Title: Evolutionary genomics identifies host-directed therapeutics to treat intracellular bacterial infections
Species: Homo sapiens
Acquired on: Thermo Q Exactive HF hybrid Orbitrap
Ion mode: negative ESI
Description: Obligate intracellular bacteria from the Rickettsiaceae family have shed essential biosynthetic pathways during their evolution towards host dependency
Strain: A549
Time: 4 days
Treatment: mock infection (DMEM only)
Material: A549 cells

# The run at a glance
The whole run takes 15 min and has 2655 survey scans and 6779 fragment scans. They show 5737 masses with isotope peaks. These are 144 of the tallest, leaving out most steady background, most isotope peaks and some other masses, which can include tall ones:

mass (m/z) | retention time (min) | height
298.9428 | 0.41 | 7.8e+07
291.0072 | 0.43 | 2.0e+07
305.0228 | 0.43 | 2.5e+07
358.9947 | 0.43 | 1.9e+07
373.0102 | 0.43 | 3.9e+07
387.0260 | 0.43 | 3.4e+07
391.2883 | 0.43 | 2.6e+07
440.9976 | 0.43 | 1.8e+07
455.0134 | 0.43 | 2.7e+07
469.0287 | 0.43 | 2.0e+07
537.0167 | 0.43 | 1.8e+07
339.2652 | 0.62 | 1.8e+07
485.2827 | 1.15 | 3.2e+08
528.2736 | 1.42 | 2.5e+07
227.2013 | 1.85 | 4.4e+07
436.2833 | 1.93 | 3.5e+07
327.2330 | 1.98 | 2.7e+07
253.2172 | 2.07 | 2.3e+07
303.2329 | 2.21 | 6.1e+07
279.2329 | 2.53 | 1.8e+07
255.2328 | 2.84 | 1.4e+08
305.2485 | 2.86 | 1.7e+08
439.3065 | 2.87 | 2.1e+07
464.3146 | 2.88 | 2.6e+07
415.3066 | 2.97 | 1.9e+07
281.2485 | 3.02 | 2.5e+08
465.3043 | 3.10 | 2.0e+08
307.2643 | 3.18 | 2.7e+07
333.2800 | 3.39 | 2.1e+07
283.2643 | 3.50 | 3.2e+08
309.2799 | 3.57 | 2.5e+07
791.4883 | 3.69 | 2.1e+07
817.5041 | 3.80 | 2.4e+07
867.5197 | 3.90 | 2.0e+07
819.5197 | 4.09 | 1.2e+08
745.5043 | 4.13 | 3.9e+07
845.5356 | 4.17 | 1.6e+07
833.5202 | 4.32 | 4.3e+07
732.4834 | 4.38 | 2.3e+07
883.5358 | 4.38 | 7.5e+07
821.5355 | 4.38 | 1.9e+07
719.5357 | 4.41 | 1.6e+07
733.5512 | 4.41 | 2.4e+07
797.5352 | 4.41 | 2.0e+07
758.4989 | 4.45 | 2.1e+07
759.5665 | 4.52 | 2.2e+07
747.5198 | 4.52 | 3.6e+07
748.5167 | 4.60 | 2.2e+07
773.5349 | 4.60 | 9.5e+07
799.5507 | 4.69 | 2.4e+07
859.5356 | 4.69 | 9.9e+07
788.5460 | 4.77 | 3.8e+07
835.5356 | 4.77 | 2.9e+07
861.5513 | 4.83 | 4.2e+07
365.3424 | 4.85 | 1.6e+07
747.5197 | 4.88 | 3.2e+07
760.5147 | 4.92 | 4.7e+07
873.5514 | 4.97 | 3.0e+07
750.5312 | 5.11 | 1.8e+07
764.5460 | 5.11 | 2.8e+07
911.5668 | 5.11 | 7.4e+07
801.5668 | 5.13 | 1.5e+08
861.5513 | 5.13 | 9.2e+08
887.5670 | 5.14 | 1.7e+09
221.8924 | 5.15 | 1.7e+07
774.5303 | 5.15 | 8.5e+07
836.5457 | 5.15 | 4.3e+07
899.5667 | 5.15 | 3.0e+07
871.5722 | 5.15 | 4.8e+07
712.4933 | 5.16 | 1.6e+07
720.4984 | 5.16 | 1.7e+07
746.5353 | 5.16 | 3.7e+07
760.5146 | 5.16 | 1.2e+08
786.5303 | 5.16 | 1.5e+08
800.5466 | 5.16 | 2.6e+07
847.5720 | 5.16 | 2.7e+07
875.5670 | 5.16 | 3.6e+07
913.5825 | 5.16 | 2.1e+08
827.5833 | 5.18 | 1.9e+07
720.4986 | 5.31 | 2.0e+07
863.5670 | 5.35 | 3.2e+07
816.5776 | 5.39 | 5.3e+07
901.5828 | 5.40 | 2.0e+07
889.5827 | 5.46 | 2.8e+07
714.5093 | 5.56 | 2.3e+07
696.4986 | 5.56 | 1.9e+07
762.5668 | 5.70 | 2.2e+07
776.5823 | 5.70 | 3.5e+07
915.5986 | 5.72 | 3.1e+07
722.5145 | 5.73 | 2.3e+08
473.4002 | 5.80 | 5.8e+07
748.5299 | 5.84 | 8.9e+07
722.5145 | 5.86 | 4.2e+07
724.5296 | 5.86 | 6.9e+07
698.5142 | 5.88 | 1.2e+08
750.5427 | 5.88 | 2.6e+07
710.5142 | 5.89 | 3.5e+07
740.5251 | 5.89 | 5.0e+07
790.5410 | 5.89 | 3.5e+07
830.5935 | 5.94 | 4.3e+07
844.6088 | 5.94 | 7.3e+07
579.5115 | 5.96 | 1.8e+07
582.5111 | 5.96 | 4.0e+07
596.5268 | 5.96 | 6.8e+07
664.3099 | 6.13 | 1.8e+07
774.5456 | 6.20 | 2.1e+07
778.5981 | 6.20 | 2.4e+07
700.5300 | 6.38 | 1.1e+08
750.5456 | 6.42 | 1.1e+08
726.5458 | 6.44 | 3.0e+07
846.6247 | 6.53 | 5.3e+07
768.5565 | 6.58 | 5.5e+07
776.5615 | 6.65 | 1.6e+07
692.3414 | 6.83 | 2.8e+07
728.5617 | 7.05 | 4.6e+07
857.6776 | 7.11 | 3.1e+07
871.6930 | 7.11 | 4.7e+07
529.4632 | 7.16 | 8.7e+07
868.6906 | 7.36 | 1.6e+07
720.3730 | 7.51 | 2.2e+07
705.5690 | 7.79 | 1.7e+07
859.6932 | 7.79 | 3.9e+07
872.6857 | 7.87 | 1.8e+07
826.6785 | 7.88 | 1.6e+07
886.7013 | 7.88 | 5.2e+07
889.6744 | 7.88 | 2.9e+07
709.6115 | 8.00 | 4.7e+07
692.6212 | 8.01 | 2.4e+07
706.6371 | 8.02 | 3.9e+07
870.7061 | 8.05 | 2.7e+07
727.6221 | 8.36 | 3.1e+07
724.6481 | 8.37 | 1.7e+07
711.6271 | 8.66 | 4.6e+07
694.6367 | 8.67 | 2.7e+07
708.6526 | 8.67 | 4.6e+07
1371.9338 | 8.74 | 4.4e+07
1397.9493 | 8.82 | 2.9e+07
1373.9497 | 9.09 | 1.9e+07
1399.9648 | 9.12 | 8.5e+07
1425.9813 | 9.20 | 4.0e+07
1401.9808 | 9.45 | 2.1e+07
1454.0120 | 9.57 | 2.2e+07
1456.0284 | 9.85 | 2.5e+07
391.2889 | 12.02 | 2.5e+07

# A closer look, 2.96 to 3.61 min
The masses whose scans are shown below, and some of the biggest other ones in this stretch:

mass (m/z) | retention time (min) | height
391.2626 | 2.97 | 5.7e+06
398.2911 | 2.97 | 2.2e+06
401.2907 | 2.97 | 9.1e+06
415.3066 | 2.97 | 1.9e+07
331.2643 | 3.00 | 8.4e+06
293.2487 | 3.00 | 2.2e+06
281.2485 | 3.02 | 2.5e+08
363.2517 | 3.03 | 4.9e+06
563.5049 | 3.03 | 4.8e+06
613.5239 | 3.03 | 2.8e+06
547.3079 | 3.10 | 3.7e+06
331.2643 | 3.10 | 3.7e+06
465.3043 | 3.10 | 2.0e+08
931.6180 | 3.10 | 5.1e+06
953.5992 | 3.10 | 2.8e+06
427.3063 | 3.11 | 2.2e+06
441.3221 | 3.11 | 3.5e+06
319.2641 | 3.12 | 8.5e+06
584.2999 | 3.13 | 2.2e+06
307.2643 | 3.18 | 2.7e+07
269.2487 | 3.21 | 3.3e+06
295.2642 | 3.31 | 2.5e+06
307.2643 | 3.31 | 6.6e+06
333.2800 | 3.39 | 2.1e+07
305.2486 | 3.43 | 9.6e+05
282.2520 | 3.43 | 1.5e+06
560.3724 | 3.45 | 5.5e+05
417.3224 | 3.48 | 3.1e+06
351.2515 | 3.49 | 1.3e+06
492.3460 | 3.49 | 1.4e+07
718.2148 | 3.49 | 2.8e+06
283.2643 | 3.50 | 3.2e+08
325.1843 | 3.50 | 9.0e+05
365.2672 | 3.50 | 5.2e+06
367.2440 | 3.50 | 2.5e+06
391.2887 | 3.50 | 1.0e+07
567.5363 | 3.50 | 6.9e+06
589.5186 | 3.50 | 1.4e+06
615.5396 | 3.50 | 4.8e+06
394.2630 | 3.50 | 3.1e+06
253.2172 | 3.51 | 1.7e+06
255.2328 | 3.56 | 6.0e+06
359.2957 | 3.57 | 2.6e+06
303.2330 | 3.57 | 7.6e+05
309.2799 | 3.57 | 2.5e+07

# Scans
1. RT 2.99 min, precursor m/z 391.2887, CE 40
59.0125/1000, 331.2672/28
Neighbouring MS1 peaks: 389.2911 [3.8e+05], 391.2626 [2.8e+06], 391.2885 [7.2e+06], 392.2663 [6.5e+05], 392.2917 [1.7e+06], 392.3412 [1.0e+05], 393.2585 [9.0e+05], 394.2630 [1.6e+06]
Ion formula probably C21H41O6-. The selected precursor is its M+2 isotope peak.

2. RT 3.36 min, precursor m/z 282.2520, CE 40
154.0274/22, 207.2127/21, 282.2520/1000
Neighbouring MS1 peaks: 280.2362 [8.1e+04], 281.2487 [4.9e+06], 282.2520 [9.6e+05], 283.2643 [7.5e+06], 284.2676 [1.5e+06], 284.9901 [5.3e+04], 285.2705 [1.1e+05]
Ion formula probably C18H33O2-. The selected precursor is its M+1 isotope peak.

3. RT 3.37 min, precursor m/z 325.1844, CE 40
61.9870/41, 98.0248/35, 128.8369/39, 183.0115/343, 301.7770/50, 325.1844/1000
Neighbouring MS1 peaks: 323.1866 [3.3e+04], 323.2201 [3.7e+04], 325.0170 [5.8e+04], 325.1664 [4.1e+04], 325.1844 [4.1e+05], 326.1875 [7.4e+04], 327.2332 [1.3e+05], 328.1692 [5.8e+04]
Ion formula C18H29O3S-; adduct and structure open. Likely class: Benzene and substituted derivatives. A better scan would help confirm this.
Annotated peaks:
  325.1844: C18H29O3S- precursor
  183.0115: C8H7O3S-

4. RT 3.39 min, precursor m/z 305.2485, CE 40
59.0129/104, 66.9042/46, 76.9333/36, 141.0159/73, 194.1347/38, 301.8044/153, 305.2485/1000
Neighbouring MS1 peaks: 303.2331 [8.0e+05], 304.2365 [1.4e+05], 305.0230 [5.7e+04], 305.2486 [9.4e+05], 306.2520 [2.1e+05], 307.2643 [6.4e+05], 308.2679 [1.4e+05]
Ion formula probably C20H33O2-. A better scan would help confirm this.

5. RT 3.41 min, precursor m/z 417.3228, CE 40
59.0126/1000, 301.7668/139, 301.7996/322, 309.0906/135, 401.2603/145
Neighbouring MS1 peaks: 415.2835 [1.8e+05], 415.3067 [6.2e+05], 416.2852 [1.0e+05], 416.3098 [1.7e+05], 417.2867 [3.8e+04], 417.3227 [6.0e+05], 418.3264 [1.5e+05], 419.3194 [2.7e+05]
Ion formula probably C23H45O6-. A better scan would help confirm this.

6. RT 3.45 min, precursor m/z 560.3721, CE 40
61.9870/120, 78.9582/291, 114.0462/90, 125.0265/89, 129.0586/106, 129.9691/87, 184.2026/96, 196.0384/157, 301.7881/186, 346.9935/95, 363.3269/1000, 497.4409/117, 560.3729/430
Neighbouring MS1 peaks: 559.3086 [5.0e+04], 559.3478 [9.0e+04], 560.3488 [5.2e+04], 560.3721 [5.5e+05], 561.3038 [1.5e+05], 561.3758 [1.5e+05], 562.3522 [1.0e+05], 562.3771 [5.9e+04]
Level 3: LPE 24:2 | C29H56NO7P | [M-H]-. Double-bond position and branching are not determined.
Annotated peaks:
  560.3729: C29H55NO7P- precursor
  363.3269: C24H43O2-
  196.0384: C5H11NO5P-
  129.9691: C3HNO3P-
  129.0586: C9H7N-•
  78.9582: O3P-

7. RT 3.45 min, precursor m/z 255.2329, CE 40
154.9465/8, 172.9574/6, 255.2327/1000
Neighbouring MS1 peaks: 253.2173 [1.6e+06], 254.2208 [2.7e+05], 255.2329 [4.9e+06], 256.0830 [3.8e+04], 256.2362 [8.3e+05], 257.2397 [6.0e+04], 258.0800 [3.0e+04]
Ion formula probably C16H31O2-. May be an in-source fragment.

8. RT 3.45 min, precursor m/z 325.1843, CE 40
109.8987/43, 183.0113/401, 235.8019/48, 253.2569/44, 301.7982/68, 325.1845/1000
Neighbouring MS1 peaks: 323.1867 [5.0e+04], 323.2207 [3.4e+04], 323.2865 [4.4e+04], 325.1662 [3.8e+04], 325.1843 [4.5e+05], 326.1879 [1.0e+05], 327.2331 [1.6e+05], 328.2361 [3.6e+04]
Ion C18H29O3S-, likely [M-H]- of C18H30O3S; structure open. Likely class: Benzene and substituted derivatives. A better scan would help confirm this.
Chance of each structure for C18H30O3S [M-H]-:
  4-dodecan-3-ylbenzenesulfonic acid, CCCCCCCCCC(CC)c1ccc(S(=O)(=O)O)cc1, p=16%
  4-dodecan-6-ylbenzenesulfonic acid, CCCCCCC(CCCCC)c1ccc(S(=O)(=O)O)cc1, p=11%
  4-dodecan-2-ylbenzenesulfonic acid, CCCCCCCCCCC(C)c1ccc(S(=O)(=O)O)cc1, p=6%
  Dodecylbenzenesulfonic acid, CCCCCCCCCCCCc1ccc(S(=O)(=O)O)cc1, p=5%
  something else, p=62%
Annotated peaks:
  325.1845: C18H29O3S- precursor
  183.0113: C8H7O3S-

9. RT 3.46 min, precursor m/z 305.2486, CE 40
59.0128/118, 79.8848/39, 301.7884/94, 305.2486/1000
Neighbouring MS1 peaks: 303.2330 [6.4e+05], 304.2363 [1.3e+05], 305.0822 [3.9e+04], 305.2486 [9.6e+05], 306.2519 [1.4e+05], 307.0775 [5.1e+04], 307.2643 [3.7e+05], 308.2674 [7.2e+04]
Ion formula probably C20H33O2-. A better scan would help confirm this.

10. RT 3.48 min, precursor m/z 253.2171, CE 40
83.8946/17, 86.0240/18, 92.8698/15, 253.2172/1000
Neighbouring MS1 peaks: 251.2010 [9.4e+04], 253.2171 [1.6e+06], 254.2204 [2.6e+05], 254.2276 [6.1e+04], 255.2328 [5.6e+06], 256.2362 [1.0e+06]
Ion formula probably C16H29O2-. A better scan would help confirm this.

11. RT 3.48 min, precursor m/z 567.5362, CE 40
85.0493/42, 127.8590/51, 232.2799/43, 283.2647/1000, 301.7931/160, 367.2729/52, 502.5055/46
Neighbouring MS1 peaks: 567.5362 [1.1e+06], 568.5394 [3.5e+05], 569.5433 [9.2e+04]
Ion formula C36H71O4-; adduct and structure open.
Annotated peaks:
  283.2647: C18H35O2-

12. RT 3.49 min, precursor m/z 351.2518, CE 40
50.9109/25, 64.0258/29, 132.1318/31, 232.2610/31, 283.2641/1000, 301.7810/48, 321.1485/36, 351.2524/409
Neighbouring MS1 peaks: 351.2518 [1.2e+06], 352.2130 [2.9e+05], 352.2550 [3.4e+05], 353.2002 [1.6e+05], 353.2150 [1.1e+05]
Ion formula C19H36NaO4-; adduct and structure open. Likely class: Fatty Acyls. This ion alone may not settle the call.
Annotated peaks:
  351.2524: C19H36NaO4- precursor
  283.2641: C18H35O2- loss of CHNaO2

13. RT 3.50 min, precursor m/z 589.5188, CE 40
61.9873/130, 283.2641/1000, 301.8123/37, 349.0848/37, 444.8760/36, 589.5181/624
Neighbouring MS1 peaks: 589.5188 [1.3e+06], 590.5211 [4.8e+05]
Ion formula C36H70NaO4-; adduct and structure open. This ion alone may not settle the call.
Annotated peaks:
  589.5181: C36H70NaO4- precursor
  283.2641: C18H35O2-

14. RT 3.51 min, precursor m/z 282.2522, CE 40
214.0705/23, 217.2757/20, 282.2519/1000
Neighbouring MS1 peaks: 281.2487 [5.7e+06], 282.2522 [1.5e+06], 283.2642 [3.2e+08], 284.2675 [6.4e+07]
Ion formula probably C18H33O2-. The selected precursor is its M+1 isotope peak.

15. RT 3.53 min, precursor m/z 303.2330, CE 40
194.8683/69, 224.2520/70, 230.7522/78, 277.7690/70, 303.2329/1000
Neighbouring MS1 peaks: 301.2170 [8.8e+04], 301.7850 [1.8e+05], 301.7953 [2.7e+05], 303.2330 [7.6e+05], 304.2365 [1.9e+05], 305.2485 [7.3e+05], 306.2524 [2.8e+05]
Ion formula probably C20H31O2-.

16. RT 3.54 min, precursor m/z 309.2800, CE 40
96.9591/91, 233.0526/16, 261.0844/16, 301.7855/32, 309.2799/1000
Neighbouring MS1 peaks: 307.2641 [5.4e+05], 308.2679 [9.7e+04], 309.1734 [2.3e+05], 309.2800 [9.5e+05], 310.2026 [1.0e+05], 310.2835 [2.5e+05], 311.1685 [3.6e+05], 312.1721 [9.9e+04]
Ion formula probably C20H37O2-.

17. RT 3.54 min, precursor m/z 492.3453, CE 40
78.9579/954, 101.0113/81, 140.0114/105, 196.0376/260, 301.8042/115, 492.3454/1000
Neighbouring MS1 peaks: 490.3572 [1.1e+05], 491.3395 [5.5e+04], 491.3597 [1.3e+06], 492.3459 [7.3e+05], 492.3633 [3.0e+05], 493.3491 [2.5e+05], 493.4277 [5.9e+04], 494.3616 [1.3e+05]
Ion formula C25H51NO6P-; adduct and structure open. A better scan would help confirm this.

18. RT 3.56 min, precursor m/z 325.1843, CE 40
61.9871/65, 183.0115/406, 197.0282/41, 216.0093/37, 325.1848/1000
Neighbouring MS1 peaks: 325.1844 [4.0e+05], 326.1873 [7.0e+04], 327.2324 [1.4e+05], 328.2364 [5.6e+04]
Ion formula C18H29O3S-; adduct and structure open.
Annotated peaks:
  325.1848: C18H29O3S- precursor
  197.0282: C9H9O3S-
  183.0115: C8H7O3S-

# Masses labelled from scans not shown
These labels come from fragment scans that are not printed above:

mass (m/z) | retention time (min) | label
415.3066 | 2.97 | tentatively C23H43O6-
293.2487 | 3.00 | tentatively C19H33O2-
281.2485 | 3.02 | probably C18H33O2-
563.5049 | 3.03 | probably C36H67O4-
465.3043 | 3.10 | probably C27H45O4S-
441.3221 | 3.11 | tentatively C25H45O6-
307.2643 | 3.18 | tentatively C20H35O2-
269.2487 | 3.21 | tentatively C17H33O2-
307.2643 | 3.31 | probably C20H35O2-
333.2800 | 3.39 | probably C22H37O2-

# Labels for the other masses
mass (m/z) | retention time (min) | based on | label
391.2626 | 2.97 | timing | probably [M+Cl]- of the molecule that gives 415.3066 (tentatively C21H40O4)
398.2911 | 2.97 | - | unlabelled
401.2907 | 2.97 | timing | probably [M+HCOO]- of the molecule that gives 415.3066 (tentatively C21H40O4)
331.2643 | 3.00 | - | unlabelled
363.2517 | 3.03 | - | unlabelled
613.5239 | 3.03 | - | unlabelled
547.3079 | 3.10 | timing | probably [M-H+CH3COONa]- of the molecule that gives 465.3043 (C27H46O4S)
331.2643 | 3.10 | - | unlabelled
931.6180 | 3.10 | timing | probably [2M-H]- of the molecule that gives 465.3043 (C27H46O4S)
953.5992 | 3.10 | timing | probably [2M+Na-2H]- of the molecule that gives 465.3043 (C27H46O4S)
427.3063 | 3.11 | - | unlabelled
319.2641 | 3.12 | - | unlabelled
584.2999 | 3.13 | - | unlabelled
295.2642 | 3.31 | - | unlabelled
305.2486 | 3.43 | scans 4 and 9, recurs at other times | tentatively C20H33O2- (perhaps background, or a peak's tail)
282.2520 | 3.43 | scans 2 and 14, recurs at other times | perhaps an isotope peak of C18H33O2- (perhaps background, or a peak's tail)
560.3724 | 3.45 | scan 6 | LPE 24:2, C29H56NO7P [M-H]-
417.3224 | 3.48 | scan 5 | tentatively C23H45O6-
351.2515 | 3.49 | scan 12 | probably C19H36NaO4-
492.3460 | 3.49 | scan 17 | probably C25H51NO6P-
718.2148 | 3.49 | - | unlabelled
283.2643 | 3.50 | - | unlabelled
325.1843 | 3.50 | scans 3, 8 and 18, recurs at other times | probably C18H30O3S [M-H]- (perhaps background, or a peak's tail)
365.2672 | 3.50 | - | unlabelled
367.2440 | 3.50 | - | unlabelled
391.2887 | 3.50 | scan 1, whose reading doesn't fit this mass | unlabelled
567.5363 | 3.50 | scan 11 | C36H71O4-
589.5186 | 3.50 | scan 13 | probably C36H70NaO4-
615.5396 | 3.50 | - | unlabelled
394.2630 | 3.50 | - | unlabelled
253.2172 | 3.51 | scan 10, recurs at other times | tentatively C16H29O2- (perhaps background, or a peak's tail)
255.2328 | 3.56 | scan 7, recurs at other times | tentatively C16H31O2- (perhaps background, or a peak's tail)
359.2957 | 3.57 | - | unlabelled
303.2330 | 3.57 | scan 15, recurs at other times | tentatively C20H31O2- (perhaps background, or a peak's tail)
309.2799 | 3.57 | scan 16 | tentatively C20H37O2-

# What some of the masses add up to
- At 2.97 min, 3 masses probably come from one molecule, C21H40O4: 415.3066 [M+CH3COO]-, 401.2907 [M+HCOO]- and 391.2626 [M+Cl]-.
- At 3.10 min, 4 masses probably come from one molecule, C27H46O4S: 465.3043 [M-H]-, 547.3079 [M-H+CH3COONa]-, 931.6180 [2M-H]- and 953.5992 [2M+Na-2H]-.